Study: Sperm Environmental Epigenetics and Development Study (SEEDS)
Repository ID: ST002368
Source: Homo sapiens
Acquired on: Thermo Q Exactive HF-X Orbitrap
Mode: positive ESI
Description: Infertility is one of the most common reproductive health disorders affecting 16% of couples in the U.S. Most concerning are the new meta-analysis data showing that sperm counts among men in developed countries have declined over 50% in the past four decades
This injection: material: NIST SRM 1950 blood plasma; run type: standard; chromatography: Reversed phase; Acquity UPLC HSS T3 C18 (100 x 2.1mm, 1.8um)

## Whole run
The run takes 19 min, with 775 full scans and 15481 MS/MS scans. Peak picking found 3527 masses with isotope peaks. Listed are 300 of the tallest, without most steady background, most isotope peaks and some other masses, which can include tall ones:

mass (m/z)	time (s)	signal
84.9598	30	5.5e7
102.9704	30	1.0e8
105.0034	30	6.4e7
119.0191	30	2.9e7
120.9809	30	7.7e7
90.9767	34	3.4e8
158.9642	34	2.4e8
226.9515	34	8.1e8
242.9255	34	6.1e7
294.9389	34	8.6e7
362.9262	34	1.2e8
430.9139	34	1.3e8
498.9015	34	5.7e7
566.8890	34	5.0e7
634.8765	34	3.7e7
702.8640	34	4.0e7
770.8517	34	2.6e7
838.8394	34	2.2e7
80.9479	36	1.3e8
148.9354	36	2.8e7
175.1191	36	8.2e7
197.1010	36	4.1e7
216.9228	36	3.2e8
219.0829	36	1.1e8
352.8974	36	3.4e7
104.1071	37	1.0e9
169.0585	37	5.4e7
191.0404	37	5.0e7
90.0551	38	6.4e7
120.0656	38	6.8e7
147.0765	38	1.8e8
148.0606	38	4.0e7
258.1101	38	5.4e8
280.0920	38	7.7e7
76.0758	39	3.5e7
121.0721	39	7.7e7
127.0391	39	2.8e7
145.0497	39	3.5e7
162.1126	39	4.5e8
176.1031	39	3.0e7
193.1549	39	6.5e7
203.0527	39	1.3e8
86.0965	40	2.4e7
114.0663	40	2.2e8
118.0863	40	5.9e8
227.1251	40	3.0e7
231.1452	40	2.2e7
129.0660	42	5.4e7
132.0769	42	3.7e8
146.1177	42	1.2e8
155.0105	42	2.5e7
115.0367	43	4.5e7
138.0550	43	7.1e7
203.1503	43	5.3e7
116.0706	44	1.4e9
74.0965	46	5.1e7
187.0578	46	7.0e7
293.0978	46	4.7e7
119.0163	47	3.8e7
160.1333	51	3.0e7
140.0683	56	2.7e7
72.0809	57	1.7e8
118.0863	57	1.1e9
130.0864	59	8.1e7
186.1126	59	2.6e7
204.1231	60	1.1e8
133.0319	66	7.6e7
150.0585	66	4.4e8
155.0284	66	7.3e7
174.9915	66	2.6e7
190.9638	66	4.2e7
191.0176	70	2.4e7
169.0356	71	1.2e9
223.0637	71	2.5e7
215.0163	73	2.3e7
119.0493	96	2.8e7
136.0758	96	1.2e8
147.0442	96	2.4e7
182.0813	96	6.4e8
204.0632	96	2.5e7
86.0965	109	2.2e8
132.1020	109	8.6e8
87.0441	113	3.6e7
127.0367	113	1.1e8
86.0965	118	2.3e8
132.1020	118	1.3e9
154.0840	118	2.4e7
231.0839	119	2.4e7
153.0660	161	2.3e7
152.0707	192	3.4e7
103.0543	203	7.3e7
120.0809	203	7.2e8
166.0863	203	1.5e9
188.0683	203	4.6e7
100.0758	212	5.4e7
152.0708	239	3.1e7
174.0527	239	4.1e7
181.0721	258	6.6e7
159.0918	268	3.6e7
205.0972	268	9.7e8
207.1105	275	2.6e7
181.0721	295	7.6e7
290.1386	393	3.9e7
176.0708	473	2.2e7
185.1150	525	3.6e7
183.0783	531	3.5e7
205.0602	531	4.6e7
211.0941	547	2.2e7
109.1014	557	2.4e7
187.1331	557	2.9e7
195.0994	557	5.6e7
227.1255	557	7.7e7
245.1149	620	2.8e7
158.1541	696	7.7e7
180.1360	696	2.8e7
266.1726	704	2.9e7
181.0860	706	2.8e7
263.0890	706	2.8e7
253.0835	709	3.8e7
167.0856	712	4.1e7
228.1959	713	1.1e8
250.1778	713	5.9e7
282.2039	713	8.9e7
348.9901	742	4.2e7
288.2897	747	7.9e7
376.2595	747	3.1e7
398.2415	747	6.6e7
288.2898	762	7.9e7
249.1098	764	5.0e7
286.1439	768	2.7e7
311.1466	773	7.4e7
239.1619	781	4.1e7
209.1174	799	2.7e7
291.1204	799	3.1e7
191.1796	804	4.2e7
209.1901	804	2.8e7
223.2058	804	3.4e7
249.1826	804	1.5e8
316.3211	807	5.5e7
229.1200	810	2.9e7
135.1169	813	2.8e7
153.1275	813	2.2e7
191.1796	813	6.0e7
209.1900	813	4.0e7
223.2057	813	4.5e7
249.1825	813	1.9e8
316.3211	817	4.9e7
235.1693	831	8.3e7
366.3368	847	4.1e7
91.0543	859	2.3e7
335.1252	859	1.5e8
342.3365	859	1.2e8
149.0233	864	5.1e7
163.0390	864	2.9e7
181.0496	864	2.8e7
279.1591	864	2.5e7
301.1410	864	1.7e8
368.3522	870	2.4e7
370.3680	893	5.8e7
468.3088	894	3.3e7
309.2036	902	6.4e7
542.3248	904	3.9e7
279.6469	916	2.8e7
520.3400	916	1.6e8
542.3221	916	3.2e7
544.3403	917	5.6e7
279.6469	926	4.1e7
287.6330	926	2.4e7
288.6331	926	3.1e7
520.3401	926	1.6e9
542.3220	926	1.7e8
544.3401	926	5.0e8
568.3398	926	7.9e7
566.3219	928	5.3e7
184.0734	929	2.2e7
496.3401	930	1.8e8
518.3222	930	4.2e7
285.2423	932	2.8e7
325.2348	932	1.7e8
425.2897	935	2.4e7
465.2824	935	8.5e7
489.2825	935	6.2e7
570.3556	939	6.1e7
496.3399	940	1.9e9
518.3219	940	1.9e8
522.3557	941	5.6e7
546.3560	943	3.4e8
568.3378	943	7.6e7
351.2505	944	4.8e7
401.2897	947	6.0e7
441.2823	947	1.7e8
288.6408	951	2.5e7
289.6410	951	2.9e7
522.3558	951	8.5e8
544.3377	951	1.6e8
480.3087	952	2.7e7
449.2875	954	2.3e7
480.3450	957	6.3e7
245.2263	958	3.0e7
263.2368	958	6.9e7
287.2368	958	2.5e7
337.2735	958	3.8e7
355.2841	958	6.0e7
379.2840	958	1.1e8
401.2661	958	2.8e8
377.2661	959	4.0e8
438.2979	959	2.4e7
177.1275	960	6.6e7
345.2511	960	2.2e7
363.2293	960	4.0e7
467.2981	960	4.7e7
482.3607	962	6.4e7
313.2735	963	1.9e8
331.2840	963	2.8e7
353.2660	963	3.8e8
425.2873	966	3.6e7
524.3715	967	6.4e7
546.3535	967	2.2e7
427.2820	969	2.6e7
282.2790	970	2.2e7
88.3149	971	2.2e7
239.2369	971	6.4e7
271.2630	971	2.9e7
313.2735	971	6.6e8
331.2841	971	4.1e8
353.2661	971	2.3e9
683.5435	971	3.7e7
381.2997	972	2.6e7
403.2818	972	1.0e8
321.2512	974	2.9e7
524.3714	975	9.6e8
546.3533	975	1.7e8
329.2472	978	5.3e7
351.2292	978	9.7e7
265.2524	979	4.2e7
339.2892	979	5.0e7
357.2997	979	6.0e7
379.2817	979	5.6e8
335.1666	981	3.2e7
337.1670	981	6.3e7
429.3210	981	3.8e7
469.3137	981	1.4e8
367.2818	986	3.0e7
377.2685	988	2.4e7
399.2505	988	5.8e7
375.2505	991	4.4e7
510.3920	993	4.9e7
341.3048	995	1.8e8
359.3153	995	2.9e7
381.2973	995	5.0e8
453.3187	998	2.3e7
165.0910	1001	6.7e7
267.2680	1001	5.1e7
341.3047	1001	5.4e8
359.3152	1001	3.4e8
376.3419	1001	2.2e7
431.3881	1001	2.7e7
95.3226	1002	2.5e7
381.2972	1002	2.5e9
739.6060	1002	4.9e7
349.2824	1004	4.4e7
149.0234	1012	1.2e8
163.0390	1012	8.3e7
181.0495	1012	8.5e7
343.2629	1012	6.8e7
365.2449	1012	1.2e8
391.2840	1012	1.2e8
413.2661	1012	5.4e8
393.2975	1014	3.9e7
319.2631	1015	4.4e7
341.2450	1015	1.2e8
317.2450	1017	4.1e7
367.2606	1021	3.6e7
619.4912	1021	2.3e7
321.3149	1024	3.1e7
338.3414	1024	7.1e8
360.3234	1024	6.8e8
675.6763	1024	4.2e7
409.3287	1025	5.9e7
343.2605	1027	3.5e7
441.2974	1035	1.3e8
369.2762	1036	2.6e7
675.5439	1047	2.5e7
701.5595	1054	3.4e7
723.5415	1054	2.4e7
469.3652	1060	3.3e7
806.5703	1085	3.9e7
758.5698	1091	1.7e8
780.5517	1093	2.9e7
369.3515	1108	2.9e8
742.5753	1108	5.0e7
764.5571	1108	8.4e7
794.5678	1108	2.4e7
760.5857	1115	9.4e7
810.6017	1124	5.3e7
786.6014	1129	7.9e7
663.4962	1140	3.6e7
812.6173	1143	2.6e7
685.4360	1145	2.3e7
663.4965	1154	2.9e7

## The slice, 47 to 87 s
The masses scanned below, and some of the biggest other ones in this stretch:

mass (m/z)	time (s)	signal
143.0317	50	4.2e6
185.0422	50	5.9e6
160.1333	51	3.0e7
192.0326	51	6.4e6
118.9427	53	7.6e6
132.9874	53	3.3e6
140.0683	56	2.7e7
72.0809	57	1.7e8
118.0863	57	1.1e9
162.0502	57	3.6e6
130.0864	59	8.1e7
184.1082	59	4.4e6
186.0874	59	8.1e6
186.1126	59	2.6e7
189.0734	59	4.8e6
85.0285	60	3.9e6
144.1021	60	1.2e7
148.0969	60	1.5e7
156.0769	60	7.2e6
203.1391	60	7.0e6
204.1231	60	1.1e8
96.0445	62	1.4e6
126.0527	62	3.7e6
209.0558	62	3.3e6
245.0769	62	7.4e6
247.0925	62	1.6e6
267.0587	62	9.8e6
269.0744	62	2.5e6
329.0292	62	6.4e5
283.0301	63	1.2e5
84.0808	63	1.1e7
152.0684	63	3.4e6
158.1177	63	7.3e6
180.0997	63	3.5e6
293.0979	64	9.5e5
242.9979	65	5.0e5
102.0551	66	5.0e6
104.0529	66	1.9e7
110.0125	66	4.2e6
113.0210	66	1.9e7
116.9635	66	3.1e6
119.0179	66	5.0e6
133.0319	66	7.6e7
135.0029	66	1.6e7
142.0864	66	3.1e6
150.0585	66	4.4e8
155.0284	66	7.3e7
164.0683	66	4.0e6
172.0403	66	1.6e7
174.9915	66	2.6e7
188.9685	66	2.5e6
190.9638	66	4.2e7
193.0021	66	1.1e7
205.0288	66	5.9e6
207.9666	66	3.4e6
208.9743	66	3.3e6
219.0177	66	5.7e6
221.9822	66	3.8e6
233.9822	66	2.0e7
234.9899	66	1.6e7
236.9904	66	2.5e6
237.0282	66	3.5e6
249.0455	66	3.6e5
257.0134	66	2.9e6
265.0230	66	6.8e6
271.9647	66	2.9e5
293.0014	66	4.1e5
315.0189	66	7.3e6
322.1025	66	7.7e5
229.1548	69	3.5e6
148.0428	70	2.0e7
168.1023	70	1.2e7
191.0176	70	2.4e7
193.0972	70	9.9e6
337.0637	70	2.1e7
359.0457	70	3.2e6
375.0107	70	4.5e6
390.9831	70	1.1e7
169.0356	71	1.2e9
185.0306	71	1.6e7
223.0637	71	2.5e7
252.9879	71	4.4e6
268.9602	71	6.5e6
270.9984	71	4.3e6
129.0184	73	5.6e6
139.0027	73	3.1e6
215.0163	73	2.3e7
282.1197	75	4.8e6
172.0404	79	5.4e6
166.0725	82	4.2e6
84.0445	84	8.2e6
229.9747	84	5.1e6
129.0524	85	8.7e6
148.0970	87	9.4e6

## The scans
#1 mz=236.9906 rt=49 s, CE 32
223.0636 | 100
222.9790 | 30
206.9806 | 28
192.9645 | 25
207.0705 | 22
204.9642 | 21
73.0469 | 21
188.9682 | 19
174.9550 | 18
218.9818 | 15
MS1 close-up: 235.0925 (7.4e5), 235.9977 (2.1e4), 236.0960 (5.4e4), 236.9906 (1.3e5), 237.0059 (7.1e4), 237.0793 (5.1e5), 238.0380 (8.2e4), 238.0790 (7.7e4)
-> Reads as inorganic or metal-containing ion. The spectrum may be mixed.

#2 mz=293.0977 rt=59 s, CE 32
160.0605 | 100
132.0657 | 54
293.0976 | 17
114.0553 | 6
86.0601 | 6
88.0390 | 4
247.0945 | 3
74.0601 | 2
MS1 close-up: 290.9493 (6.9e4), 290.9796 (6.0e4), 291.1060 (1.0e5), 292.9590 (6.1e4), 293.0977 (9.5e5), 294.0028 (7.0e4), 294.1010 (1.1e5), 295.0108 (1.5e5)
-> Putatively EDTA (C10H16N2O8, [M+H]+): O=C(O)CN(CCN(CC(=O)O)CC(=O)O)CC(=O)O. Belongs to Organic acids and derivatives > Carboxylic acids and derivatives.
Fragment ions: 74.0601 = C3H8NO+ | 86.0601 = C4H8NO+ | 88.0390 = C3H6NO2+ | 114.0553 = C5H8NO2+ | 132.0657 = C5H10NO3+ | 160.0605 = C6H10NO4+ | 293.0976 = precursor

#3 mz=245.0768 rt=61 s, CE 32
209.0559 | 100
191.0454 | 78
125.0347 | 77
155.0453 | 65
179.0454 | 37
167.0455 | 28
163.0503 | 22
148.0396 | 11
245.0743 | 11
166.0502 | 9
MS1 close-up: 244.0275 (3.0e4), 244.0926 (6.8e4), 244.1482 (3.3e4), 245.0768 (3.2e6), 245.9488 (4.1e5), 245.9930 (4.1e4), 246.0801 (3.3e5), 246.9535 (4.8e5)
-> Pseudouridine, C9H12N2O6, [M+H]+, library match (level 2). SMILES O=c1[nH]cc(C2OC(CO)C(O)C2O)c(=O)[nH]1. (Nucleosides, nucleotides, and analogues / Nucleoside and nucleotide analogues).
Fragment ions: 125.0347 = C5H5N2O2+ | 148.0396 = C8H6NO2+ | 155.0453 = C6H7N2O3+ | 163.0503 = C8H7N2O2+ | 166.0502 = C8H8NO3+ | 167.0455 = C7H7N2O3+ | 179.0454 = C8H7N2O3+ | 191.0454 = C9H7N2O3+ | 209.0559 = C9H9N2O4+ | 245.0743 = precursor

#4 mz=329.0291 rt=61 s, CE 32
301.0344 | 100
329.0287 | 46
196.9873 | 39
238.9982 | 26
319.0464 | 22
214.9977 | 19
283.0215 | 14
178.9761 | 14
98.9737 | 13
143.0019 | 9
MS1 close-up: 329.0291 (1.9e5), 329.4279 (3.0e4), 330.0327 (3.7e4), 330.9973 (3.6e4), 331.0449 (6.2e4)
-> Reads as metal adduct ion.

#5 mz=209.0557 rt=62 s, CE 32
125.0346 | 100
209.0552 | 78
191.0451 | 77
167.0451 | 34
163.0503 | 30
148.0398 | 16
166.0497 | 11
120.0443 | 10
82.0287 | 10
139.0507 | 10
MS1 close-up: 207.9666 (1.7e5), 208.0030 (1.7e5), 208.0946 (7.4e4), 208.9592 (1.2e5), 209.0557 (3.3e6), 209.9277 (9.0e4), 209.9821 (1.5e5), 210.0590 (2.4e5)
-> Comes out with scan 3, and the two masses fit one molecule, C9H12N2O6, as [M+H]+ there and [M+H-2H2O]+ here. So this ion is probably C9H9N2O4+.
Fragment ions: 82.0287 = C4H4NO+ | 120.0443 = C7H6NO+ | 125.0346 = C5H5N2O2+ | 139.0507 = C6H7N2O2+ | 148.0398 = C8H6NO2+ | 163.0503 = C8H7N2O2+ | 166.0497 = C8H8NO3+ | 167.0451 = C7H7N2O3+ | 191.0451 = C9H7N2O3+ | 209.0552 = precursor

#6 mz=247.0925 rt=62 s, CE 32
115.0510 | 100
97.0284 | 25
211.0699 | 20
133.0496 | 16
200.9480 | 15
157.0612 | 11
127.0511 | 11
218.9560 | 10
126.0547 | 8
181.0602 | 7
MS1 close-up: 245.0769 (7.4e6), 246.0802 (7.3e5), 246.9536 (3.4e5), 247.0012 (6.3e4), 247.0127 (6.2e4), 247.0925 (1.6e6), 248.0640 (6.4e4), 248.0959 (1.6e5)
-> [M+H]+ of C9H14N2O6, probably 5,6-Dihydrouridine, O=C1CCN(C2OC(CO)C(O)C2O)C(=O)N1. Class: Organooxygen compounds.
Fragment ions: 97.0284 = C5H5O2+ | 115.0510 = C4H7N2O2+ | 126.0547 = C6H8NO2+ | 127.0511 = C5H7N2O2+ | 133.0496 = C5H9O4+ | 157.0612 = C6H9N2O3+ | 181.0602 = C8H9N2O3+
Possible structures for C9H14N2O6 [M+H]+ (probability): 5,6-Dihydrouridine, O=C1CCN(C2OC(CO)C(O)C2O)C(=O)N1: 70% | none of these: 30%

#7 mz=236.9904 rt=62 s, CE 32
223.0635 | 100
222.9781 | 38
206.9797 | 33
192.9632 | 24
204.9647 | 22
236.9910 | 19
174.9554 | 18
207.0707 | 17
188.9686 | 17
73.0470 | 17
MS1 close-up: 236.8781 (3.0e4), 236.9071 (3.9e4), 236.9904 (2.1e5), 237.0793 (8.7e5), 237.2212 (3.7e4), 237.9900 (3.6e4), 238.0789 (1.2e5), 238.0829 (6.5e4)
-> Reads as inorganic or metal-containing ion. The spectrum may be mixed.

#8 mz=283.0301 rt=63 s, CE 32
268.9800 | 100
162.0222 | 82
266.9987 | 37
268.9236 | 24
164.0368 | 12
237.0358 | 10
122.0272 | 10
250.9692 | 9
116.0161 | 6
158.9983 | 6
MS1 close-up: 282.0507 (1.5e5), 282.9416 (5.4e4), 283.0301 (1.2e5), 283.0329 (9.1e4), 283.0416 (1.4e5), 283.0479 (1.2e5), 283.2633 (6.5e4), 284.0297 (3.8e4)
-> Reads as inorganic or metal-containing ion. A better scan would help confirm this. The spectrum may be mixed.

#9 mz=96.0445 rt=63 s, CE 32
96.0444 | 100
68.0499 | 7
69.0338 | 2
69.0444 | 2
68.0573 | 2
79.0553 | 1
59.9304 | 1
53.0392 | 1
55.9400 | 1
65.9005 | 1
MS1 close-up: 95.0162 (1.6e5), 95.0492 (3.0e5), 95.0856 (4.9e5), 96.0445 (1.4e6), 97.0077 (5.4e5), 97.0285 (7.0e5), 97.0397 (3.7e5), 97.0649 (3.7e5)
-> Composition C5H6NO+; not identified further.
Fragment ions: 53.0392 = C4H5+ | 68.0499 = C4H6N+ | 69.0338 = C4H5O+ | 96.0444 = precursor
Possible structures for C5H5NO [M+H]+ (probability): 3-hydroxypyridine, Oc1cccnc1: 7% | 4-Pyridinol, O=c1cc[nH]cc1: 3% | none of these: 90%

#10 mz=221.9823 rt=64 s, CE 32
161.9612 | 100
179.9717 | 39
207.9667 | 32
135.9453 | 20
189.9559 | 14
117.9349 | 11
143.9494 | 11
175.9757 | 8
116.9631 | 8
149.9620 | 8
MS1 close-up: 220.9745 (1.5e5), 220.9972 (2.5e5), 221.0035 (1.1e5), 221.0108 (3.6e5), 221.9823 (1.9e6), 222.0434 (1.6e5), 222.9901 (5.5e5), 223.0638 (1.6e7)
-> Reads as inorganic or metal-containing ion.

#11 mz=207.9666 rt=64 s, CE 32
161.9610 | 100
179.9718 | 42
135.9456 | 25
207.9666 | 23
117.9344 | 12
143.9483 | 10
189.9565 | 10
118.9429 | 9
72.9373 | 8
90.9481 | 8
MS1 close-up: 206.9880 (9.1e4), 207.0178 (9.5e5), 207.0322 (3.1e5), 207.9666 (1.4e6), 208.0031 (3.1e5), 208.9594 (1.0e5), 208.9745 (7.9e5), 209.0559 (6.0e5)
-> Reads as inorganic or metal-containing ion.

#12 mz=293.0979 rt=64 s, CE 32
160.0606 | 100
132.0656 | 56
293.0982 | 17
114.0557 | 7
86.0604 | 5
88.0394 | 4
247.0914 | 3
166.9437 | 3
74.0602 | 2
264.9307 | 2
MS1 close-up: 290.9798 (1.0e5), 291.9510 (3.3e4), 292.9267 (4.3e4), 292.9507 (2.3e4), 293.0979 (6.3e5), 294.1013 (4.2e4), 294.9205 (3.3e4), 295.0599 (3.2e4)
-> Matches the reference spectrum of EDTA. Formula C10H16N2O8, ion [M+H]+, structure O=C(O)CN(CCN(CC(=O)O)CC(=O)O)CC(=O)O. (Organic acids and derivatives / Carboxylic acids and derivatives).
Fragment ions: 74.0602 = C3H8NO+ | 86.0604 = C4H8NO+ | 88.0394 = C3H6NO2+ | 114.0557 = C5H8NO2+ | 132.0656 = C5H10NO3+ | 160.0606 = C6H10NO4+ | 293.0982 = precursor

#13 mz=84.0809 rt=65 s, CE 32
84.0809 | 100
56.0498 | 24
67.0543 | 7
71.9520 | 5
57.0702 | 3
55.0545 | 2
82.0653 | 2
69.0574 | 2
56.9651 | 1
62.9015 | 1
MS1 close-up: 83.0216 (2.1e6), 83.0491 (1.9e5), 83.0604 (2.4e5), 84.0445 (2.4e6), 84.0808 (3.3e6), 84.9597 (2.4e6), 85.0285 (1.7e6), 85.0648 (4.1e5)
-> Composition C5H10N+; not identified further.
Fragment ions: 55.0545 = C4H7+ | 56.0498 = C3H6N+ | 57.0702 = C4H9+ | 67.0543 = C5H7+ | 84.0809 = precursor

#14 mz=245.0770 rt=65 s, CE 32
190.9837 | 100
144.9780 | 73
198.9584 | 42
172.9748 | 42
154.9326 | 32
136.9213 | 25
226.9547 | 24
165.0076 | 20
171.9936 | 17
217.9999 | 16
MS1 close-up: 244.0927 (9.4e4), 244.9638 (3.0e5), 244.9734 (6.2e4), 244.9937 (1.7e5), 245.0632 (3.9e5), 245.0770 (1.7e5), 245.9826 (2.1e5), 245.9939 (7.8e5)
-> Composition C9H13N2O6+; not identified further. A better scan would help confirm this. Some main peaks are unassigned, so the spectrum may be mixed. The spectrum may be mixed.

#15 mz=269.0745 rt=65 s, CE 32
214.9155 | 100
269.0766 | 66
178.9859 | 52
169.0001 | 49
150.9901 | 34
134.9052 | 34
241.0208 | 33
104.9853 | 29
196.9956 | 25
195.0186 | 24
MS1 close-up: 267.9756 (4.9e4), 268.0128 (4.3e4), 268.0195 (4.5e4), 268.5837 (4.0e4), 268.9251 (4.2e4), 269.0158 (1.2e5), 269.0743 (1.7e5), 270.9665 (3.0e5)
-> Comes out with scan 6, and the two masses fit one molecule, C9H14N2O6, as [M+H]+ there and [M+Na]+ here. So this ion is probably C9H14N2NaO6+.

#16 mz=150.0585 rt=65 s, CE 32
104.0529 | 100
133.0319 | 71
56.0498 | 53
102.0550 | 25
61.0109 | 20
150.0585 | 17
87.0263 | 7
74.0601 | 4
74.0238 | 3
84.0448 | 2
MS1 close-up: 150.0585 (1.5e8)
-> Putatively Methionine (C5H11NO2S, [M+H]+): CSCCC(N)C(=O)O. (Organic acids and derivatives / Carboxylic acids and derivatives).
Fragment ions: 56.0498 = C3H6N+ | 61.0109 = C2H5S+ | 74.0238 = C2H4NO2+ | 74.0601 = C3H8NO+ | 84.0448 = C4H6NO+ | 87.0263 = C4H7S+ | 102.0550 = C4H8NO2+ | 104.0529 = C4H10NS+ | 133.0319 = C5H9O2S+ | 150.0585 = precursor

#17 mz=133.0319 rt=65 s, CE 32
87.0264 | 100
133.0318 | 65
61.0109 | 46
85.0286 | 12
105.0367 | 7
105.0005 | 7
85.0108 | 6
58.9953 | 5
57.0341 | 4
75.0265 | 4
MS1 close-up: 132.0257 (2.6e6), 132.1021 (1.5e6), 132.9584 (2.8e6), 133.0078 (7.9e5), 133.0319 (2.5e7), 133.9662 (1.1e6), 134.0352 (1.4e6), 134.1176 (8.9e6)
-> Elutes with scan 16, and together they fit one molecule, C5H11NO2S, as [M+H]+ there and [M+H-NH3]+ here. So this ion is probably C5H9O2S+.
Fragment ions: 58.9953 = C2H3S+ | 61.0109 = C2H5S+ | 85.0108 = C4H5S+ | 85.0286 = C4H5O2+ | 87.0264 = C4H7S+ | 105.0005 = C3H5O2S+ | 105.0367 = C4H9OS+ | 133.0318 = precursor

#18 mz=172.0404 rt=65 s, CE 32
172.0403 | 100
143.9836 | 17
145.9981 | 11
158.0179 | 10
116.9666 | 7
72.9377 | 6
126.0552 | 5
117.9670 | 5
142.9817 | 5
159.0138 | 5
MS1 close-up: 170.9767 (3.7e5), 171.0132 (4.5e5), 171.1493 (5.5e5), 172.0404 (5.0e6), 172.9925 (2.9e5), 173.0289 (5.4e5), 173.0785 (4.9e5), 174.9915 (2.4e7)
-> Elutes with scan 16, and the two masses fit one molecule, C5H11NO2S, as [M+H]+ there and [M+Na]+ here. That would make the ion C5H11NNaO2S+.

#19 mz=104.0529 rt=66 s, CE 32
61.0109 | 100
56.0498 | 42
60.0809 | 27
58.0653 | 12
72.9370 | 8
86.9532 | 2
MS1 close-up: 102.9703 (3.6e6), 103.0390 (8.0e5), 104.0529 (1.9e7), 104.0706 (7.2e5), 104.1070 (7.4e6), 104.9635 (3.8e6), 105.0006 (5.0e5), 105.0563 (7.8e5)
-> Comes out with scan 16, whose fragments include this mass, so it may be a piece formed before the scan. From this scan alone: Composition C4H10NS+; not identified further. May be an in-source fragment.
Fragment ions: 56.0498 = C3H6N+ | 58.0653 = C3H8N+ | 60.0809 = C3H10N+ | 61.0109 = C2H5S+

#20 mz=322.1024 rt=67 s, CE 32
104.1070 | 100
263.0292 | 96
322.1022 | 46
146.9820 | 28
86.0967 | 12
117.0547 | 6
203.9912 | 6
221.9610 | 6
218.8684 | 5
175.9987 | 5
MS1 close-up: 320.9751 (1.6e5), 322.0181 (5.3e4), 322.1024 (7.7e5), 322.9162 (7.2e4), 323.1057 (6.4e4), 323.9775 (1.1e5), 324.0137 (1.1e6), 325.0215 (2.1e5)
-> Probably LPC 2:0, C10H22NO7P, as [M+Na]+.
Fragment ions: 86.0967 = C5H12N+ | 104.1070 = C5H14NO+ | 117.0547 = C5H9O3+ | 146.9820 = C2H5NaO4P+ | 263.0292 = C7H13NaO7P+ | 322.1022 = precursor

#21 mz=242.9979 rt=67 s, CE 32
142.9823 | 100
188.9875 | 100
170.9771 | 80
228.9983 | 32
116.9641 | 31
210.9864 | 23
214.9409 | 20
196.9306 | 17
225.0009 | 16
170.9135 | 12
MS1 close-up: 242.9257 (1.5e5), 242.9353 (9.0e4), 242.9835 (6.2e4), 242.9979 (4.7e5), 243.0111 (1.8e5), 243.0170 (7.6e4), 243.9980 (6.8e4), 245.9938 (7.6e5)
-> Reads as inorganic or metal-containing ion. The spectrum may be mixed.

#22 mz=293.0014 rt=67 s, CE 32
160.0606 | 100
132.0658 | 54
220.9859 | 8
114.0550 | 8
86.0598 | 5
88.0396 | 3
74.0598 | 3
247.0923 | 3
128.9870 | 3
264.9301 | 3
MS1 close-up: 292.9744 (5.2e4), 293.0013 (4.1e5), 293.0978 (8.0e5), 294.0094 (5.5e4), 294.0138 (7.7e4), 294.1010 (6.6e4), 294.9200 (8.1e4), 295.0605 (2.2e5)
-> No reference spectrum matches. No confident formula. The spectrum may be mixed.

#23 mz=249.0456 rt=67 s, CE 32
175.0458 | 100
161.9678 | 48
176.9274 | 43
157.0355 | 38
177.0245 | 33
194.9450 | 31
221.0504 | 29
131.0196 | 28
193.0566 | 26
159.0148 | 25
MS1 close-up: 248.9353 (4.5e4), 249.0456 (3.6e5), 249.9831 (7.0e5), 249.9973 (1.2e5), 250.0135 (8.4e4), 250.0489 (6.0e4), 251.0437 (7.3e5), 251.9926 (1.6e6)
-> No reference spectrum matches. No confident formula. Precursor loses CO to 221.0504, C2H2O3 to 175.0458.

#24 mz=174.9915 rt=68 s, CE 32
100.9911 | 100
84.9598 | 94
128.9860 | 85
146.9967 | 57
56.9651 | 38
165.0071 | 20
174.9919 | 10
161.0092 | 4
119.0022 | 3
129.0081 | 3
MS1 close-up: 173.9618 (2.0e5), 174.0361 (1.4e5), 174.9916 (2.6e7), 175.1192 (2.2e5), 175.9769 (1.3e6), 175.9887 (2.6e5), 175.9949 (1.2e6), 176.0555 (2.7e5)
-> Probably not a sample metabolite as such: calcium adduct ion, CaC4H7O5+.

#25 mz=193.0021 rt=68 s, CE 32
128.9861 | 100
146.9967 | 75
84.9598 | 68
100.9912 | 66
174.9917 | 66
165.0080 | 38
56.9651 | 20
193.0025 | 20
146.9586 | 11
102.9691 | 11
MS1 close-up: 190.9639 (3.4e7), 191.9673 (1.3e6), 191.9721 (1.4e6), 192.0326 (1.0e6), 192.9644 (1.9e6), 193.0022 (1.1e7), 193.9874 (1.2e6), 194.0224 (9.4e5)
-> Probably not a sample metabolite as such: calcium adduct ion, CaC4H9O6+.

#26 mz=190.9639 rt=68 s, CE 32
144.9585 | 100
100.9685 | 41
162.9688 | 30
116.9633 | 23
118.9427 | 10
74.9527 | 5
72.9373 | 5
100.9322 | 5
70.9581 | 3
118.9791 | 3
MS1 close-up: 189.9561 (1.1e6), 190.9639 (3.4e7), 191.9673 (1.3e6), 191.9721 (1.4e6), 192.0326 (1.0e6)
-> Reads as inorganic or metal-containing ion.

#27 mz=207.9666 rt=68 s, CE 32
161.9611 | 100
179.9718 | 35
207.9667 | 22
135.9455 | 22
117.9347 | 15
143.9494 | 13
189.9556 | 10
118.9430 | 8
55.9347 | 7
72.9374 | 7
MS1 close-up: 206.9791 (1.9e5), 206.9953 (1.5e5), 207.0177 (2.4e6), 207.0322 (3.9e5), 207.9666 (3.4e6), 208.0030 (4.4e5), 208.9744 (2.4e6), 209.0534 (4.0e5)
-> Reads as inorganic or metal-containing ion.

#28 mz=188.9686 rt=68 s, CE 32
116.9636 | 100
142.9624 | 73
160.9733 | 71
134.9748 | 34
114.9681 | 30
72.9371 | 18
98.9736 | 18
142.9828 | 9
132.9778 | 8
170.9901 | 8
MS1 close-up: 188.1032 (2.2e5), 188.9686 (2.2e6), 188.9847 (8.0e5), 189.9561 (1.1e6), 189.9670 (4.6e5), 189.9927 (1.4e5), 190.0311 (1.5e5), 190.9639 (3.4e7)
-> Reads as inorganic or metal-containing ion.

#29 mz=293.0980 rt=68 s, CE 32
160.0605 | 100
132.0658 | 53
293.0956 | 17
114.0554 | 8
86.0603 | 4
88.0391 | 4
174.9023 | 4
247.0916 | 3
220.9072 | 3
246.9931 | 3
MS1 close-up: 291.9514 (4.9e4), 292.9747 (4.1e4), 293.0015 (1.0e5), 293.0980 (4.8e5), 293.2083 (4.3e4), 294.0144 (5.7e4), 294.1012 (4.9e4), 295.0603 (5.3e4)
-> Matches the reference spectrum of EDTA. Formula C10H16N2O8, ion [M+H]+, structure N(CCN(CC(=O)O)CC(=O)O)(CC(=O)O)CC(=O)O. Compound class: Organic acids and derivatives > Carboxylic acids and derivatives.
Fragment ions: 86.0603 = C4H8NO+ | 88.0391 = C3H6NO2+ | 114.0554 = C5H8NO2+ | 132.0658 = C5H10NO3+ | 160.0605 = C6H10NO4+ | 293.0956 = precursor

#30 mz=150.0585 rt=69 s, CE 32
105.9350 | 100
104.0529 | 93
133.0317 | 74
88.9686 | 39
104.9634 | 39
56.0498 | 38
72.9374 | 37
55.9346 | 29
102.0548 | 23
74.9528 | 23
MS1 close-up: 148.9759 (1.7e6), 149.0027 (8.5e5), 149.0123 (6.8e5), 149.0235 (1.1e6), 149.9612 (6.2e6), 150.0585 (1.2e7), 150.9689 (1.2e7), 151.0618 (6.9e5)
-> Composition C5H12NO2S+; not identified further. Some main peaks are unassigned, so the spectrum may be mixed.

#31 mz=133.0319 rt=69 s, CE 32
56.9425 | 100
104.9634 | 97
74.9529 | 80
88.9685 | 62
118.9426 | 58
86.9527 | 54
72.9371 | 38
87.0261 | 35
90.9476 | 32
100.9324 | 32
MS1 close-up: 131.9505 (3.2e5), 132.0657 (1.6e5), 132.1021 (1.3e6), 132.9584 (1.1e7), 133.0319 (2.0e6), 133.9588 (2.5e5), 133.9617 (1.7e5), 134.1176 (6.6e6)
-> Elutes with scan 16, and the two masses fit one molecule, C5H11NO2S, as [M+H]+ there and [M+H-NH3]+ here. That would make the ion C5H9O2S+.

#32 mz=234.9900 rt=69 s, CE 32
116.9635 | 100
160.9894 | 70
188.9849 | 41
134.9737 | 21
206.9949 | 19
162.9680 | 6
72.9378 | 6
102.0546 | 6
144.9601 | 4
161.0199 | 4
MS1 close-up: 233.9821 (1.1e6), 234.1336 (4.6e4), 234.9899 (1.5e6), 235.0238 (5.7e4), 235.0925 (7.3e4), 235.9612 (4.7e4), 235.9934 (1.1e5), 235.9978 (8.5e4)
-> Reads as inorganic or metal-containing ion.

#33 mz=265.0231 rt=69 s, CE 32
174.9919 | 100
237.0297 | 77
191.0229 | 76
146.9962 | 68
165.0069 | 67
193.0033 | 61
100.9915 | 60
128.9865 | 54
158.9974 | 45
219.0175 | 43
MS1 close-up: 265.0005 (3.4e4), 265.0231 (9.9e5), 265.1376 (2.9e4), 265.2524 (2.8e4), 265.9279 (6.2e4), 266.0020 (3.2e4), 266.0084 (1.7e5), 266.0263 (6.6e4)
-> Probably not a sample metabolite as such: calcium adduct ion, CaC7H13O8+.

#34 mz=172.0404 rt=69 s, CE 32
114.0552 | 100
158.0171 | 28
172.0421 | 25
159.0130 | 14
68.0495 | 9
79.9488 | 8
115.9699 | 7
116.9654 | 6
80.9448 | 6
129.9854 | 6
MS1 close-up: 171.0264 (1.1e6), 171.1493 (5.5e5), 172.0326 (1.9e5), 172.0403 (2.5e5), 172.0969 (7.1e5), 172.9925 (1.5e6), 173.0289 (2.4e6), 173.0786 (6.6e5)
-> Appears at about the same time as scan 16, and together they fit one molecule, C5H11NO2S, as [M+H]+ there and [M+Na]+ here. From this scan alone: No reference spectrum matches. No confident formula. The spectrum may be mixed.

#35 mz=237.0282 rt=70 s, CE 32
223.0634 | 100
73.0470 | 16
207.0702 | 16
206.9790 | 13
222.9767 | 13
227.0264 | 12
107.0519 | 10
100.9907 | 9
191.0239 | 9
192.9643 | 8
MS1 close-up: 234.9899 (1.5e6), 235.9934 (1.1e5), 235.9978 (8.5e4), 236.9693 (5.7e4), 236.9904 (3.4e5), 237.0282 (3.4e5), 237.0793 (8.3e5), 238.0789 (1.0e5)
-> Probably not a sample metabolite as such: calcium adduct ion, CaC7H12NO4Na+. The spectrum may be mixed.

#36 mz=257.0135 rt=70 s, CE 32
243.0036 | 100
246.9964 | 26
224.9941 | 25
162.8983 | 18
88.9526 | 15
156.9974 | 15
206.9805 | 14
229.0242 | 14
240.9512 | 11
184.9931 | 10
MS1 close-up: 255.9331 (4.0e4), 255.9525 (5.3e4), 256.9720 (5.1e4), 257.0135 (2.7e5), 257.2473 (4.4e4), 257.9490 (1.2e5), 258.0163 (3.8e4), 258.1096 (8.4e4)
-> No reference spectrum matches. No confident formula.

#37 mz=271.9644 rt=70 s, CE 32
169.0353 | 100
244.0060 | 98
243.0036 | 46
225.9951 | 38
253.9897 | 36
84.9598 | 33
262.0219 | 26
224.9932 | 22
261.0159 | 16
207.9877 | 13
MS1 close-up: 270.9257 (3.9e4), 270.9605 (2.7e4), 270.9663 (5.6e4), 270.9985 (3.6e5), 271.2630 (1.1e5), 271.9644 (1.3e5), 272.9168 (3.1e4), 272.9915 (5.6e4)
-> Reads as inorganic or metal-containing ion. A better scan would help confirm this. The spectrum may be mixed.

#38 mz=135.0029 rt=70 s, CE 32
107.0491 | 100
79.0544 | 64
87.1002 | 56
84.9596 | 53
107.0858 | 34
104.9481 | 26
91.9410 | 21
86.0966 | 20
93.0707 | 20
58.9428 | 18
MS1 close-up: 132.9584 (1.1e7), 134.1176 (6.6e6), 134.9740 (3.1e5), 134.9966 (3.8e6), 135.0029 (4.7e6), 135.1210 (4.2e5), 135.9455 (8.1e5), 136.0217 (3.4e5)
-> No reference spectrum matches. No confident formula. The spectrum may be mixed.

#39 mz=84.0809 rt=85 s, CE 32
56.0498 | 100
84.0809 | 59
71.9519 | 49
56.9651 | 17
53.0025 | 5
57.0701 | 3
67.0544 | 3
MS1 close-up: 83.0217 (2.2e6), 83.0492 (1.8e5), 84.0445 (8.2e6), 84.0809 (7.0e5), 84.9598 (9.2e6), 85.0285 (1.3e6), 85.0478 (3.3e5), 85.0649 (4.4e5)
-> Composition C5H10N+; not identified further. A better scan would help confirm this. The spectrum may be mixed.
Fragment ions: 56.0498 = C3H6N+ | 84.0809 = precursor
Possible structures for C5H11NO [M+H-H2O]+ (probability): N-Butylformamide, CCCCNC=O: 8% | Pentanamide, CCCCC(N)=O: 4% | N-Isobutylformamide, CC(C)CNC=O: 3% | Diethylformamide, CCN(C=O)CC: 3% | none of these: 82%

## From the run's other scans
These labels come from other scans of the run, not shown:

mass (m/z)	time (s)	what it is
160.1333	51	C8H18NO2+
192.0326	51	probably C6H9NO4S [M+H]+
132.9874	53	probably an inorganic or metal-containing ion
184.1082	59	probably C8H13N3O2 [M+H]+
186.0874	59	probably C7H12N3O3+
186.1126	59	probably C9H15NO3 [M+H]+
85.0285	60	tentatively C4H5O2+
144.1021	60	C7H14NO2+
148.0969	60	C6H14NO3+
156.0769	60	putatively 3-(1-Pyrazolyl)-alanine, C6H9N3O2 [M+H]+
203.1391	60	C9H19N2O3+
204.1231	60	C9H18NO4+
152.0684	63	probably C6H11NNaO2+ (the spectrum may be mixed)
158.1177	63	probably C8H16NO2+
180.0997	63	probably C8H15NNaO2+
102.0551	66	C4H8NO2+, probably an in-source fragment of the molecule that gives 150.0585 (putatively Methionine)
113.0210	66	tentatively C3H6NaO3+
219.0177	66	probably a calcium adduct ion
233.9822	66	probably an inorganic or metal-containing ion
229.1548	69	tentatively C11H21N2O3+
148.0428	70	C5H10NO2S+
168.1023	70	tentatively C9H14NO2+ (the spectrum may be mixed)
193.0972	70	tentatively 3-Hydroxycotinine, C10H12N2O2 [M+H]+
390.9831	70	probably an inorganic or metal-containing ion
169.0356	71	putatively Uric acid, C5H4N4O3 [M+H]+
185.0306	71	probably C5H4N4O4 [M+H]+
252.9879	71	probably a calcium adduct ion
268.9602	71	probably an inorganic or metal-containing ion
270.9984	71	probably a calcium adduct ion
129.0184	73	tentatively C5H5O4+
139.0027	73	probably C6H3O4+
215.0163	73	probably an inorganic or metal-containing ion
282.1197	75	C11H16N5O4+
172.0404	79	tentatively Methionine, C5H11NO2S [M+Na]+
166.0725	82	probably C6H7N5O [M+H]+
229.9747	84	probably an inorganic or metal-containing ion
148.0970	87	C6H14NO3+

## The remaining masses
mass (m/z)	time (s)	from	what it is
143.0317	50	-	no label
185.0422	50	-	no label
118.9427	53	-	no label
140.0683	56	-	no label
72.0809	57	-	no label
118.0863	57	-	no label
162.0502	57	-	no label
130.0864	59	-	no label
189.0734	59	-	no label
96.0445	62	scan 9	C5H6NO+
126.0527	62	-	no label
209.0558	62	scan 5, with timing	probably [M+H-2H2O]+ of the molecule that gives 245.0769 (putatively Pseudouridine)
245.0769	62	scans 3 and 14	putatively Pseudouridine, C9H12N2O6 [M+H]+
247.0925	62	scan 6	likely 5,6-Dihydrouridine, C9H14N2O6 [M+H]+
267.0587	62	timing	probably [M+Na]+ of the molecule that gives 245.0769 (putatively Pseudouridine)
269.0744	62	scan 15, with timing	probably [M+Na]+ of the molecule that gives 247.0925 (likely 5,6-Dihydrouridine)
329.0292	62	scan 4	probably a metal adduct ion
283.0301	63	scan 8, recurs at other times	probably an inorganic or metal-containing ion (perhaps background, or a peak's tail)
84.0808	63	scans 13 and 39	C5H10N+
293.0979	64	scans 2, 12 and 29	putatively EDTA, C10H16N2O8 [M+H]+, usually a lab contaminant
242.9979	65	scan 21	probably an inorganic or metal-containing ion
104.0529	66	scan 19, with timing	C4H10NS+, probably an in-source fragment of the molecule that gives 150.0585 (putatively Methionine)
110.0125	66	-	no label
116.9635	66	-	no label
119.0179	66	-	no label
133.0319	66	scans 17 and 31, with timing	probably [M+H-NH3]+ of the molecule that gives 150.0585 (putatively Methionine)
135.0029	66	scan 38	no label
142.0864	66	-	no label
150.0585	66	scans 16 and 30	putatively Methionine, C5H11NO2S [M+H]+
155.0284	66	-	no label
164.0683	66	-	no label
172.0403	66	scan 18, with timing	probably [M+Na]+ of the molecule that gives 150.0585 (putatively Methionine)
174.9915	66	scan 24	probably a calcium adduct ion
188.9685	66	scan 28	probably an inorganic or metal-containing ion
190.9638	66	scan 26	probably an inorganic or metal-containing ion
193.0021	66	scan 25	probably a calcium adduct ion
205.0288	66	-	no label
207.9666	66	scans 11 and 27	probably an inorganic or metal-containing ion
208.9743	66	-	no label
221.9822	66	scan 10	probably an inorganic or metal-containing ion
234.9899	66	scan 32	probably an inorganic or metal-containing ion
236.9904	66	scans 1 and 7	probably an inorganic or metal-containing ion
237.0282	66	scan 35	probably a calcium adduct ion
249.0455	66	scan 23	no label
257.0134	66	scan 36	no label
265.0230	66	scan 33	probably a calcium adduct ion
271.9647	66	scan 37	probably an inorganic or metal-containing ion
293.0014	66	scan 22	no label
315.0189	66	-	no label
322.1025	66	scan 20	likely LPC 2:0, C10H22NO7P [M+Na]+, often an added standard
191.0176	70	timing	probably [M+Na]+ of the molecule that gives 169.0356 (putatively Uric acid)
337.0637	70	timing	probably [2M+H]+ of the molecule that gives 169.0356 (putatively Uric acid)
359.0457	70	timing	probably [2M+Na]+ of the molecule that gives 169.0356 (putatively Uric acid)
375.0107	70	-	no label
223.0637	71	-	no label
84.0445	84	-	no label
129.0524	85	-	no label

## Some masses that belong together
- At 62 s, 3 masses probably come from one molecule, putatively Pseudouridine (C9H12N2O6): 245.0769 [M+H]+, 267.0587 [M+Na]+ and 209.0558 [M+H-2H2O]+.
- At 62 s, 2 masses probably come from one molecule, likely 5,6-Dihydrouridine (C9H14N2O6): 247.0925 [M+H]+ and 269.0744 [M+Na]+.
- At 66 s, 5 masses probably come from one molecule, putatively Methionine (C5H11NO2S): 150.0585 [M+H]+, 172.0403 [M+Na]+, 133.0319 [M+H-NH3]+, 102.0551 fragment and 104.0529 fragment.
- At 71 s, 4 masses probably come from one molecule, putatively Uric acid (C5H4N4O3): 169.0356 [M+H]+, 191.0176 [M+Na]+, 337.0637 [2M+H]+ and 359.0457 [2M+Na]+.